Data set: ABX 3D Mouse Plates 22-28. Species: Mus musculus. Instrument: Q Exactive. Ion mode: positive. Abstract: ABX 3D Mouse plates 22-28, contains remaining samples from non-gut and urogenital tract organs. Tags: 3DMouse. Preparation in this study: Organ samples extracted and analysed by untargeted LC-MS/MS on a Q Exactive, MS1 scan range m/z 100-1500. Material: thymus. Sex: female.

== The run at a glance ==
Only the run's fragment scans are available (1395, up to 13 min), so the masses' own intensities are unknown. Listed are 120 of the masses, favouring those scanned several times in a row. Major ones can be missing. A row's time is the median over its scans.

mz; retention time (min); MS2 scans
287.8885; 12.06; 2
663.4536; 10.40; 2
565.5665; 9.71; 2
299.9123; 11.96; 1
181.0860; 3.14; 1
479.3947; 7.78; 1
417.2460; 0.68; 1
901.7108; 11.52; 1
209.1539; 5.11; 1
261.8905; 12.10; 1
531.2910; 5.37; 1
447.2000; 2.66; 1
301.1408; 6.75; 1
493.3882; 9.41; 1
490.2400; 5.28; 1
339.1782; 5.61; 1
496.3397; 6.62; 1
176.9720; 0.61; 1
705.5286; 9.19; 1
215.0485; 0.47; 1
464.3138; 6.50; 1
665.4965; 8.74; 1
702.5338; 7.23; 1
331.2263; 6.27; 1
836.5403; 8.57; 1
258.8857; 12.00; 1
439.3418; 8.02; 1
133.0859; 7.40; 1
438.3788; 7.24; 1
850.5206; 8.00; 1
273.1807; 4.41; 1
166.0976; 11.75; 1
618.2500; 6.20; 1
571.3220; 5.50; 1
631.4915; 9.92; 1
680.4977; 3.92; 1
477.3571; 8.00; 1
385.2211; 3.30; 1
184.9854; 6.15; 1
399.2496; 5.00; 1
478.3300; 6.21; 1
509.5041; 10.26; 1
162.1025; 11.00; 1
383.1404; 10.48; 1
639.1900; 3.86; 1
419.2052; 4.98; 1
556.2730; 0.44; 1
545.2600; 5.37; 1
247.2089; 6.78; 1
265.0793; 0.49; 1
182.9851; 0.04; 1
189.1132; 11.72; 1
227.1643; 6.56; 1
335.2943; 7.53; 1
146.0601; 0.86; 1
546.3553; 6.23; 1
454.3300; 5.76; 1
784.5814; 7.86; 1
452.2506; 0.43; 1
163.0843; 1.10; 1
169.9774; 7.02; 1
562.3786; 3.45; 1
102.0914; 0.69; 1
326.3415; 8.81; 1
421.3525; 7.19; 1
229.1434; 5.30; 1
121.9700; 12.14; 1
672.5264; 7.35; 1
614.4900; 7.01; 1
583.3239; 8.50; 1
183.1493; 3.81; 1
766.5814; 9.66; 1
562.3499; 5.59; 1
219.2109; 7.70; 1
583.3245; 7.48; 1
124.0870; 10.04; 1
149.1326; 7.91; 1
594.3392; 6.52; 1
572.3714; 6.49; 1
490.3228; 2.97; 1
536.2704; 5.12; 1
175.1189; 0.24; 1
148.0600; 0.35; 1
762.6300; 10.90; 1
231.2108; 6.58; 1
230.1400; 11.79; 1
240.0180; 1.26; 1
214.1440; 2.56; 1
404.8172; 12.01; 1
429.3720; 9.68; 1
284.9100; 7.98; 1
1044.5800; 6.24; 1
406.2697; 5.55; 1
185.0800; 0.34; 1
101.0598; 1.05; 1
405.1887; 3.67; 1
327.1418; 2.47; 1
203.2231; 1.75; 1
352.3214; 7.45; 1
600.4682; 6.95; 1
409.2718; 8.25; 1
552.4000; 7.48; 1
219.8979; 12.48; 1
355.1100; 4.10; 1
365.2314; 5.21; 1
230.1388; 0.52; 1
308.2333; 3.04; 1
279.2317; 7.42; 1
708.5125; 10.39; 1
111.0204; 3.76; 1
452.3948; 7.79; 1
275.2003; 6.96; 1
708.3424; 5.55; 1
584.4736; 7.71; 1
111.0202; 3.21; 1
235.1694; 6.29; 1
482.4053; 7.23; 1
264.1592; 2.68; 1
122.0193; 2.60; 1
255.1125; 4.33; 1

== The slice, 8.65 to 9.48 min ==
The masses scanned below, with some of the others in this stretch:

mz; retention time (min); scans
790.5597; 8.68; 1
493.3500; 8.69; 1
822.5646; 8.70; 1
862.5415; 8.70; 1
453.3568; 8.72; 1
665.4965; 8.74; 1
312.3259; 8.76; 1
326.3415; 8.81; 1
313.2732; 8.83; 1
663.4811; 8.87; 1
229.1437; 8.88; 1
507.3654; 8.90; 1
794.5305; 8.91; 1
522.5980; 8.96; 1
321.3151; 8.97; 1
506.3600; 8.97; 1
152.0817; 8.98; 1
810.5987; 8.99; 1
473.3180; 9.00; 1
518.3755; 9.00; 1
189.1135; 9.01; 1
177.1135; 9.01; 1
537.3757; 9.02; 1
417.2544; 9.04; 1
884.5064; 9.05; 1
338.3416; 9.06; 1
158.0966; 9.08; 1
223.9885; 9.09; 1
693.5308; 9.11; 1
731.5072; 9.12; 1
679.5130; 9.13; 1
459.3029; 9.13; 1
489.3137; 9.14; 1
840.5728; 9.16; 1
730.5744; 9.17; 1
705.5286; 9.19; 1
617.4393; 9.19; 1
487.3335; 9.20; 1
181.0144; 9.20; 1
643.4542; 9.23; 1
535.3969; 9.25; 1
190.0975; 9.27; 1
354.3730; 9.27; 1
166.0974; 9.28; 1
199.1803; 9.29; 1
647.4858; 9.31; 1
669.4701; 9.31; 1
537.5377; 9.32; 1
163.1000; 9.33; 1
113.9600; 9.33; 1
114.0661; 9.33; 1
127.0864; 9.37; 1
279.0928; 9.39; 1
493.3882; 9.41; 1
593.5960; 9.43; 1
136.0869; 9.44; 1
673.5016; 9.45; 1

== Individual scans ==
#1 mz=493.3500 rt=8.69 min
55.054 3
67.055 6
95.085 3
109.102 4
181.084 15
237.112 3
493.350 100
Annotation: Tentative composition C27H50NaO6+. Confidence 0.72.
Peak formulas, by exact mass:
  55.054 C4H7+
  67.055 C5H7+
  95.085 C7H11+
  109.102 C8H13+
  181.084 C8H14NaO3+
  237.112 C13H17O4+
  493.350 C27H50NaO6+ (precursor)

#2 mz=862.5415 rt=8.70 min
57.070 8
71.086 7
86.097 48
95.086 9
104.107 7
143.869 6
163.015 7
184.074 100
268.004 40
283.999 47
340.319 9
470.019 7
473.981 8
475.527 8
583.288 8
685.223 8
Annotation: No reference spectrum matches. No formula scored well. Low-mass fragments fit 104.107 C5H14NO+, 95.086 C7H11+, 86.097 C5H12N+, 71.086 C5H11+, 57.070 C4H9+.

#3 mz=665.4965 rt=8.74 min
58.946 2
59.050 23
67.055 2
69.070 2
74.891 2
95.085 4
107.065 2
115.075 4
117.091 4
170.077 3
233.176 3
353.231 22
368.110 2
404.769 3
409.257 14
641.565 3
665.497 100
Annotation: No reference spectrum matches. No formula scored well. Low-mass fragments fit 117.091 C6H13O2+, 115.075 C6H11O2+, 95.085 C7H11+, 69.070 C5H9+, 67.055 C5H7+, 59.050 C3H7O+.

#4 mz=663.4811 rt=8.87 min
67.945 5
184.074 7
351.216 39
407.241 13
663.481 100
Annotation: Tentative composition C37H68NaO8+. Confidence 0.64.
Peak formulas, by exact mass:
  407.241 C21H36NaO6+
  663.481 C37H68NaO8+ (precursor)

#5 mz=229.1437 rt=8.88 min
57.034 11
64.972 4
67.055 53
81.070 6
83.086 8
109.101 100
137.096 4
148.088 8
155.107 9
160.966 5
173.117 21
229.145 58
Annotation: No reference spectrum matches. Tentative formulas, best first: C12H21O4+ 0.86. Top candidate: [M+H]+ of C12H20O4. Under C12H21O4+: assigned ions: 173.117 C9H17O3+, 155.107 C9H15O2+, 137.096 C9H13O+, 109.101 C8H13+, 83.086 C6H11+, 81.070 C6H9+, 67.055 C5H7+, 57.034 C3H5O+.

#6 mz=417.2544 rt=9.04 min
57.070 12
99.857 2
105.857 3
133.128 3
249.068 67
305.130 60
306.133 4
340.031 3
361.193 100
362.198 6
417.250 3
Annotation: Ion C25H38O3P+, likely [M+H]+ of C25H37O3P; structure open. Confidence 0.91. Class: Benzene and substituted derivatives.
Chance of each structure for C25H37O3P [M+H]+:
  8% CC(C)(C)c1ccc(OP(C)(=O)Oc2ccc(C(C)(C)C)cc2C(C)(C)C)cc1 (in silico)
  5% Cc1ccc(OP(O)Oc2ccc(C(C)(C)C)cc2C(C)(C)C)c(C(C)(C)C)c1
  4% Cc1cc(C(C)(C)C)ccc1OP(O)Oc1ccc(C(C)(C)C)cc1C(C)(C)C
  83% other
Peak formulas, by exact mass:
  57.070 C4H9+
  249.068 C13H14O3P+ loss of C12H24
  305.130 C17H22O3P+ loss of C8H16
  361.193 C21H30O3P+ loss of C4H8

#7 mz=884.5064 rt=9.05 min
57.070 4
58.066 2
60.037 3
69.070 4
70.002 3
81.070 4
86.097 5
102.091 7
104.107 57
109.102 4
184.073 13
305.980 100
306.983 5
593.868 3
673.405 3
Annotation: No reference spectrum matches. No formula scored well. Low-mass fragments fit 104.107 C5H14NO+, 102.091 C5H12NO+, 86.097 C5H12N+. Commonly read as 104.107 (choline), though other structures fit.

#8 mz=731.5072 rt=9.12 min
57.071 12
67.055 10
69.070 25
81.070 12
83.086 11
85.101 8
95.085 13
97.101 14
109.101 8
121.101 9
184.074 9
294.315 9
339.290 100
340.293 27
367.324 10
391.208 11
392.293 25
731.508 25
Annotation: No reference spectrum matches. No formula scored well. Low-mass fragments fit 121.101 C9H13+, 109.101 C8H13+, 97.101 C7H13+, 95.085 C7H11+, 85.101 C6H13+, 83.086 C6H11+, 81.070 C6H9+, 69.070 C5H9+, 67.055 C5H7+, 57.071 C4H9+.

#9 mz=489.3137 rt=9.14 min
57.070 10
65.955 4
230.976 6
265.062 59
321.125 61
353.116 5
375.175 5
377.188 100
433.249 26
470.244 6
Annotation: Ion C29H46O4P+, likely [M+H]+ of C29H45O4P; structure open. Confidence 0.95.
Peak formulas, by exact mass:
  57.070 C4H9+
  265.062 C13H14O4P+
  321.125 C17H22O4P+ loss of C12H24
  377.188 C21H30O4P+ loss of C8H16
  433.249 C25H38O4P+ loss of C4H8

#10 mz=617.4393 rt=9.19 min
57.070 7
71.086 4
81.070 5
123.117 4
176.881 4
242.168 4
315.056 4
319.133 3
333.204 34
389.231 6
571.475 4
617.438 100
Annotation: Tentative composition C32H66KO8+. Another ion of the same compound would help confirm this.

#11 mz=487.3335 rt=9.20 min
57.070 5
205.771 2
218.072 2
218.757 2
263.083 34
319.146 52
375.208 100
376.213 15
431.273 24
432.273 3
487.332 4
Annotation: Ion C30H48O3P+, likely [M+H]+ of C30H47O3P; structure open. Confidence 0.98. Class: Benzene and substituted derivatives.
Chance of each structure for C30H47O3P [M+H]+:
  8% CCP(=O)(Oc1ccc(C(C)(C)C)cc1C(C)(C)C)Oc1ccc(C(C)(C)C)cc1C(C)(C)C (in silico)
  6% bis(2,4-ditert-butyl-6-methylphenyl) hydrogen phosphite, Cc1cc(C(C)(C)C)cc(C(C)(C)C)c1OP(O)Oc1c(C)cc(C(C)(C)C)cc1C(C)(C)C
  4% bis(2,4-ditert-butylphenyl) ethyl phosphite, CCOP(Oc1ccc(C(C)(C)C)cc1C(C)(C)C)Oc1ccc(C(C)(C)C)cc1C(C)(C)C
  4% bis(2,6-ditert-butyl-4-methylphenyl) hydrogen phosphite, Cc1cc(C(C)(C)C)c(OP(O)Oc2c(C(C)(C)C)cc(C)cc2C(C)(C)C)c(C(C)(C)C)c1
  78% other
Peak formulas, by exact mass:
  57.070 C4H9+
  263.083 C14H16O3P+
  319.146 C18H24O3P+ loss of C12H24
  375.208 C22H32O3P+ loss of C8H16
  431.273 C26H40O3P+ loss of C4H8
  487.332 C30H48O3P+ (precursor)

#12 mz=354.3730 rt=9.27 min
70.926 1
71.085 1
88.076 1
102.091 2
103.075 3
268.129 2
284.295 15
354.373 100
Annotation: Ion C23H48NO+, likely [M+H]+ of C23H47NO; structure open. Confidence 0.98.
Chance of each structure for C23H47NO [M+H]+:
  15% N-(3-methylbutyl)octadecanamide, CCCCCCCCCCCCCCCCCC(=O)NCCC(C)C
  4% CCCCCCCCCCCCCCCCCC(=O)NCC(C)CC (in silico)
  3% amylamine-C18:0, CCCCCCCCCCCCCCCCCC(=O)NCCCCC
  78% other
Peak formulas, by exact mass:
  71.085 C5H11+
  88.076 C4H10NO+
  102.091 C5H12NO+
  284.295 C18H38NO+ loss of C5H10
  354.373 C23H48NO+ (precursor)

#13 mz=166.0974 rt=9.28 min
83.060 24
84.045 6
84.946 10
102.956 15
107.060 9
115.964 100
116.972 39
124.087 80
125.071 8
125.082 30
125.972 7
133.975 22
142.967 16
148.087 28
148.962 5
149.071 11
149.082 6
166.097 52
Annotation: Ion formula C8H12N3O+; adduct and structure open. A better scan would help confirm this.

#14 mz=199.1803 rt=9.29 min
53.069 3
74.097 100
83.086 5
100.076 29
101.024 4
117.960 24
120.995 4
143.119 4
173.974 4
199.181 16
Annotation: Ion C11H23N2O+, likely [M+H]+ of C11H22N2O; structure open. Confidence 0.97.
Chance of each structure for C11H22N2O [M+H]+:
  35% 3-cyclohexyl-1,1-diethylurea, CCN(CC)C(=O)NC1CCCCC1
  65% other
Peak formulas, by exact mass:
  74.097 C4H12N+ loss of C7H11NO
  83.086 C6H11+ loss of C5H12N2O
  100.076 C5H10NO+ loss of C6H13N
  199.181 C11H23N2O+ (precursor)

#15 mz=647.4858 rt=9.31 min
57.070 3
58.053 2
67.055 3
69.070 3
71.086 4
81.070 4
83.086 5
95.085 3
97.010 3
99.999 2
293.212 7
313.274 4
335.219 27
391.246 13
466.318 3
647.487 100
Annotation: Tentative composition C37H68NaO7+. Confidence 0.56.
Peak formulas, by exact mass:
  57.070 C4H9+
  67.055 C5H7+
  69.070 C5H9+
  71.086 C5H11+
  81.070 C6H9+
  83.086 C6H11+
  95.085 C7H11+
  293.212 C18H29O3+
  313.274 C19H37O3+
  335.219 C18H32NaO4+
  391.246 C21H36NaO5+
  647.487 C37H68NaO7+ (precursor)

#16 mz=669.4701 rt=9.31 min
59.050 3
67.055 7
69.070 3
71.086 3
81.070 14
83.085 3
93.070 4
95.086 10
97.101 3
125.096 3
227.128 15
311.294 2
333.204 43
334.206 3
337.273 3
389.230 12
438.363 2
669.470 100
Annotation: Tentative composition C39H66NaO7+. The call may need more than this one scan. Confidence 0.58.
Peak formulas, by exact mass:
  59.050 C3H7O+
  67.055 C5H7+
  69.070 C5H9+
  71.086 C5H11+
  81.070 C6H9+
  83.085 C6H11+
  93.070 C7H9+
  95.086 C7H11+
  97.101 C7H13+
  125.096 C8H13O+
  227.128 C12H19O4+
  311.294 C20H39O2+
  333.204 C18H30NaO4+
  389.230 C21H34NaO5+
  669.470 C39H66NaO7+ (precursor)

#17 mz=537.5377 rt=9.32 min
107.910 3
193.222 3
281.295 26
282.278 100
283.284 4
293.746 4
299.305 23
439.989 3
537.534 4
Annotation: [M+H]+ of C34H68N2O2; a weak lead is N-[2-(hexadecanoylamino)ethyl]hexadecanamide, CCCCCCCCCCCCCCCC(=O)NCCNC(=O)CCCCCCCCCCCCCCC or something close to it. Confidence 0.68.
Peak formulas, by exact mass:
  281.295 C18H37N2+
  282.278 C18H36NO+
  299.305 C18H39N2O+
  537.534 C34H69N2O2+ (precursor)

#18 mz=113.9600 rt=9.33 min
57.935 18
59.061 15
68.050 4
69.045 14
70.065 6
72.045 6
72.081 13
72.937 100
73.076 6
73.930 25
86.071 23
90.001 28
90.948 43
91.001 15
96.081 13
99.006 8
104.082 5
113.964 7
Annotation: Likely inorganic or metal-containing ion. A better scan would help confirm this. Confidence 0.78.

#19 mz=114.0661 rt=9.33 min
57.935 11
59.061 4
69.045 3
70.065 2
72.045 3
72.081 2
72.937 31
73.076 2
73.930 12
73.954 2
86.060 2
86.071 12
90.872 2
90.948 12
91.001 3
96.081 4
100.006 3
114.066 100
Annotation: Ion formula C4H8N3O+; adduct and structure open.

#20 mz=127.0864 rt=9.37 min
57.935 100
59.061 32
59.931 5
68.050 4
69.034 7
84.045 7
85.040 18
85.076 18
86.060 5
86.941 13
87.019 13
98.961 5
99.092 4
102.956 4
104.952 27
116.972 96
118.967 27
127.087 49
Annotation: Ion C6H11N2O+, likely [M+H]+ of C6H10N2O; structure open.

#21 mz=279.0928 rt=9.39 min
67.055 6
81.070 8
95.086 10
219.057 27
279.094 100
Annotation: Ion formula C18H16OP+; adduct and structure open.

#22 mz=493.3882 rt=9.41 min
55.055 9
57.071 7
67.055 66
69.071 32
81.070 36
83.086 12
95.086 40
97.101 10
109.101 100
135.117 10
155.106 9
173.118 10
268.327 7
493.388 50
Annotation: Ion formula C30H53O5+; adduct and structure open. Confidence 0.92.
Peak formulas, by exact mass:
  55.055 C4H7+
  57.071 C4H9+
  67.055 C5H7+
  69.071 C5H9+
  81.070 C6H9+
  83.086 C6H11+
  95.086 C7H11+
  97.101 C7H13+
  109.101 C8H13+
  135.117 C10H15+
  155.106 C9H15O2+
  173.118 C9H17O3+
  493.388 C30H53O5+ (precursor)

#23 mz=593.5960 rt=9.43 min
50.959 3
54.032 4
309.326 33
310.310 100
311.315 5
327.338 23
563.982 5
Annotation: [M+H]+ of C38H76N2O2; probably CCCCCCCCCCCCCCCCCC(=O)NCCNC(=O)CCCCCCCCCCCCCCCCC or a near isomer. Confidence 0.75.
Peak formulas, by exact mass:
  309.326 C20H41N2+
  310.310 C20H40NO+
  327.338 C20H43N2O+

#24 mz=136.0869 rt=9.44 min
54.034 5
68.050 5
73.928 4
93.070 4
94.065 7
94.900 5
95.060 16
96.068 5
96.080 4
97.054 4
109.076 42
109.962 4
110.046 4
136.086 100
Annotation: Ion formula C7H10N3+; adduct and structure open. Confidence 1.00.
Peak formulas, by exact mass:
  54.034 C3H4N+ loss of C4H6N2
  68.050 C4H6N+ loss of C3H4N2
  94.065 C6H8N+ loss of CH2N2
  95.060 C5H7N2+ loss of C2H3N
  96.080 C6H10N+ loss of CN2
  109.076 C6H9N2+ loss of HCN
  136.086 C7H10N3+ (precursor)

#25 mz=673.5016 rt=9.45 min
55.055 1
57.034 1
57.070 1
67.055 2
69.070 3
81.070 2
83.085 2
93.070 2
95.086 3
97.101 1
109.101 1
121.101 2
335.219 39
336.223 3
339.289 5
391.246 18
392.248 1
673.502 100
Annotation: Ion C39H70NaO7+, likely [M+Na]+ of C39H70O7; structure open. A better scan would help confirm this. Confidence 0.73.
Peak formulas, by exact mass:
  67.055 C5H7+
  69.070 C5H9+
  81.070 C6H9+
  83.085 C6H11+
  93.070 C7H9+
  95.086 C7H11+
  121.101 C9H13+
  335.219 C18H32NaO4+
  339.289 C21H39O3+
  391.246 C21H36NaO5+
  673.502 C39H70NaO7+ (precursor)

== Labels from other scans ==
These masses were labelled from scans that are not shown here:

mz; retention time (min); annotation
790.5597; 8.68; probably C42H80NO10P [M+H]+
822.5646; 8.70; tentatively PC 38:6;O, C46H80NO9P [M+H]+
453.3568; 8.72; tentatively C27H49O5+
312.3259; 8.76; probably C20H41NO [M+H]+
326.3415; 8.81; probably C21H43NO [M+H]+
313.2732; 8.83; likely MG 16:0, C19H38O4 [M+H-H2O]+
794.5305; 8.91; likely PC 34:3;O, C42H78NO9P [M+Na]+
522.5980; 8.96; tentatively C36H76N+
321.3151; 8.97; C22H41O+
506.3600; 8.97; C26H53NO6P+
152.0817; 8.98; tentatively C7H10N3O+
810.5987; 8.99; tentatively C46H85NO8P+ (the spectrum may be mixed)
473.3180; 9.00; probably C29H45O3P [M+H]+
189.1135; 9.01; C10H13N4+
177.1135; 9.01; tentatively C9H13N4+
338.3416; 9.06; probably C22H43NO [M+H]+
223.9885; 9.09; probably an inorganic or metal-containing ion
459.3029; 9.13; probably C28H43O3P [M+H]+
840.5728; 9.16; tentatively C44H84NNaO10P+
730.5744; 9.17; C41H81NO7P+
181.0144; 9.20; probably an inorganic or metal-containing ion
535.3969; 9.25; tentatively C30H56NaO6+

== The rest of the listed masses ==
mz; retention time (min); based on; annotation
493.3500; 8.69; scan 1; tentatively C27H50NaO6+
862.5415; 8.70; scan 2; unknown
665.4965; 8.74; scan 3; unknown
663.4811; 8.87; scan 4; tentatively C37H68NaO8+
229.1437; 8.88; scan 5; unknown
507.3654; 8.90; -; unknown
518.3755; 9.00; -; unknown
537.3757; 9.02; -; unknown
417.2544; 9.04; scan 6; probably C25H37O3P [M+H]+
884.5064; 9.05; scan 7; unknown
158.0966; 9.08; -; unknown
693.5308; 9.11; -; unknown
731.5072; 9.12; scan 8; unknown
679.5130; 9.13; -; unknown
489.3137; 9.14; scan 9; probably C29H45O4P [M+H]+
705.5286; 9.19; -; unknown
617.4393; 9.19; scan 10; tentatively C32H66KO8+
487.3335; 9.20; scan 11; probably C30H47O3P [M+H]+
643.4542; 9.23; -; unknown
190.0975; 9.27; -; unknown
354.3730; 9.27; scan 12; probably C23H47NO [M+H]+
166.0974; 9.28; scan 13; probably C8H12N3O+
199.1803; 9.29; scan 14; probably C11H22N2O [M+H]+
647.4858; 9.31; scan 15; tentatively C37H68NaO7+
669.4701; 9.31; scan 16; tentatively C39H66NaO7+
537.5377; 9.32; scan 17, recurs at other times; tentatively N-[2-(hexadecanoylamino)ethyl]hexadecanamide or an isomer, C34H68N2O2 [M+H]+, usually a lab contaminant (perhaps background, or a peak's tail)
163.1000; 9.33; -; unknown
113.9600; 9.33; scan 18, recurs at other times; probably an inorganic or metal-containing ion (perhaps background, or a peak's tail)
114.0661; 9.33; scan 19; probably C4H8N3O+
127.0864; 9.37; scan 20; probably C6H10N2O [M+H]+
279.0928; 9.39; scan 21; probably C18H16OP+
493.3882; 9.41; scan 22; C30H53O5+
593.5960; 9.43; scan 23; likely CCCCCCCCCCCCCCCCCC(=O)NCCNC(=O)CCCCCCCCCCCCCCCCC or an isomer, C38H76N2O2 [M+H]+, usually a lab contaminant
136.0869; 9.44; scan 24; C7H10N3+
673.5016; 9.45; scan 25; probably C39H70O7 [M+Na]+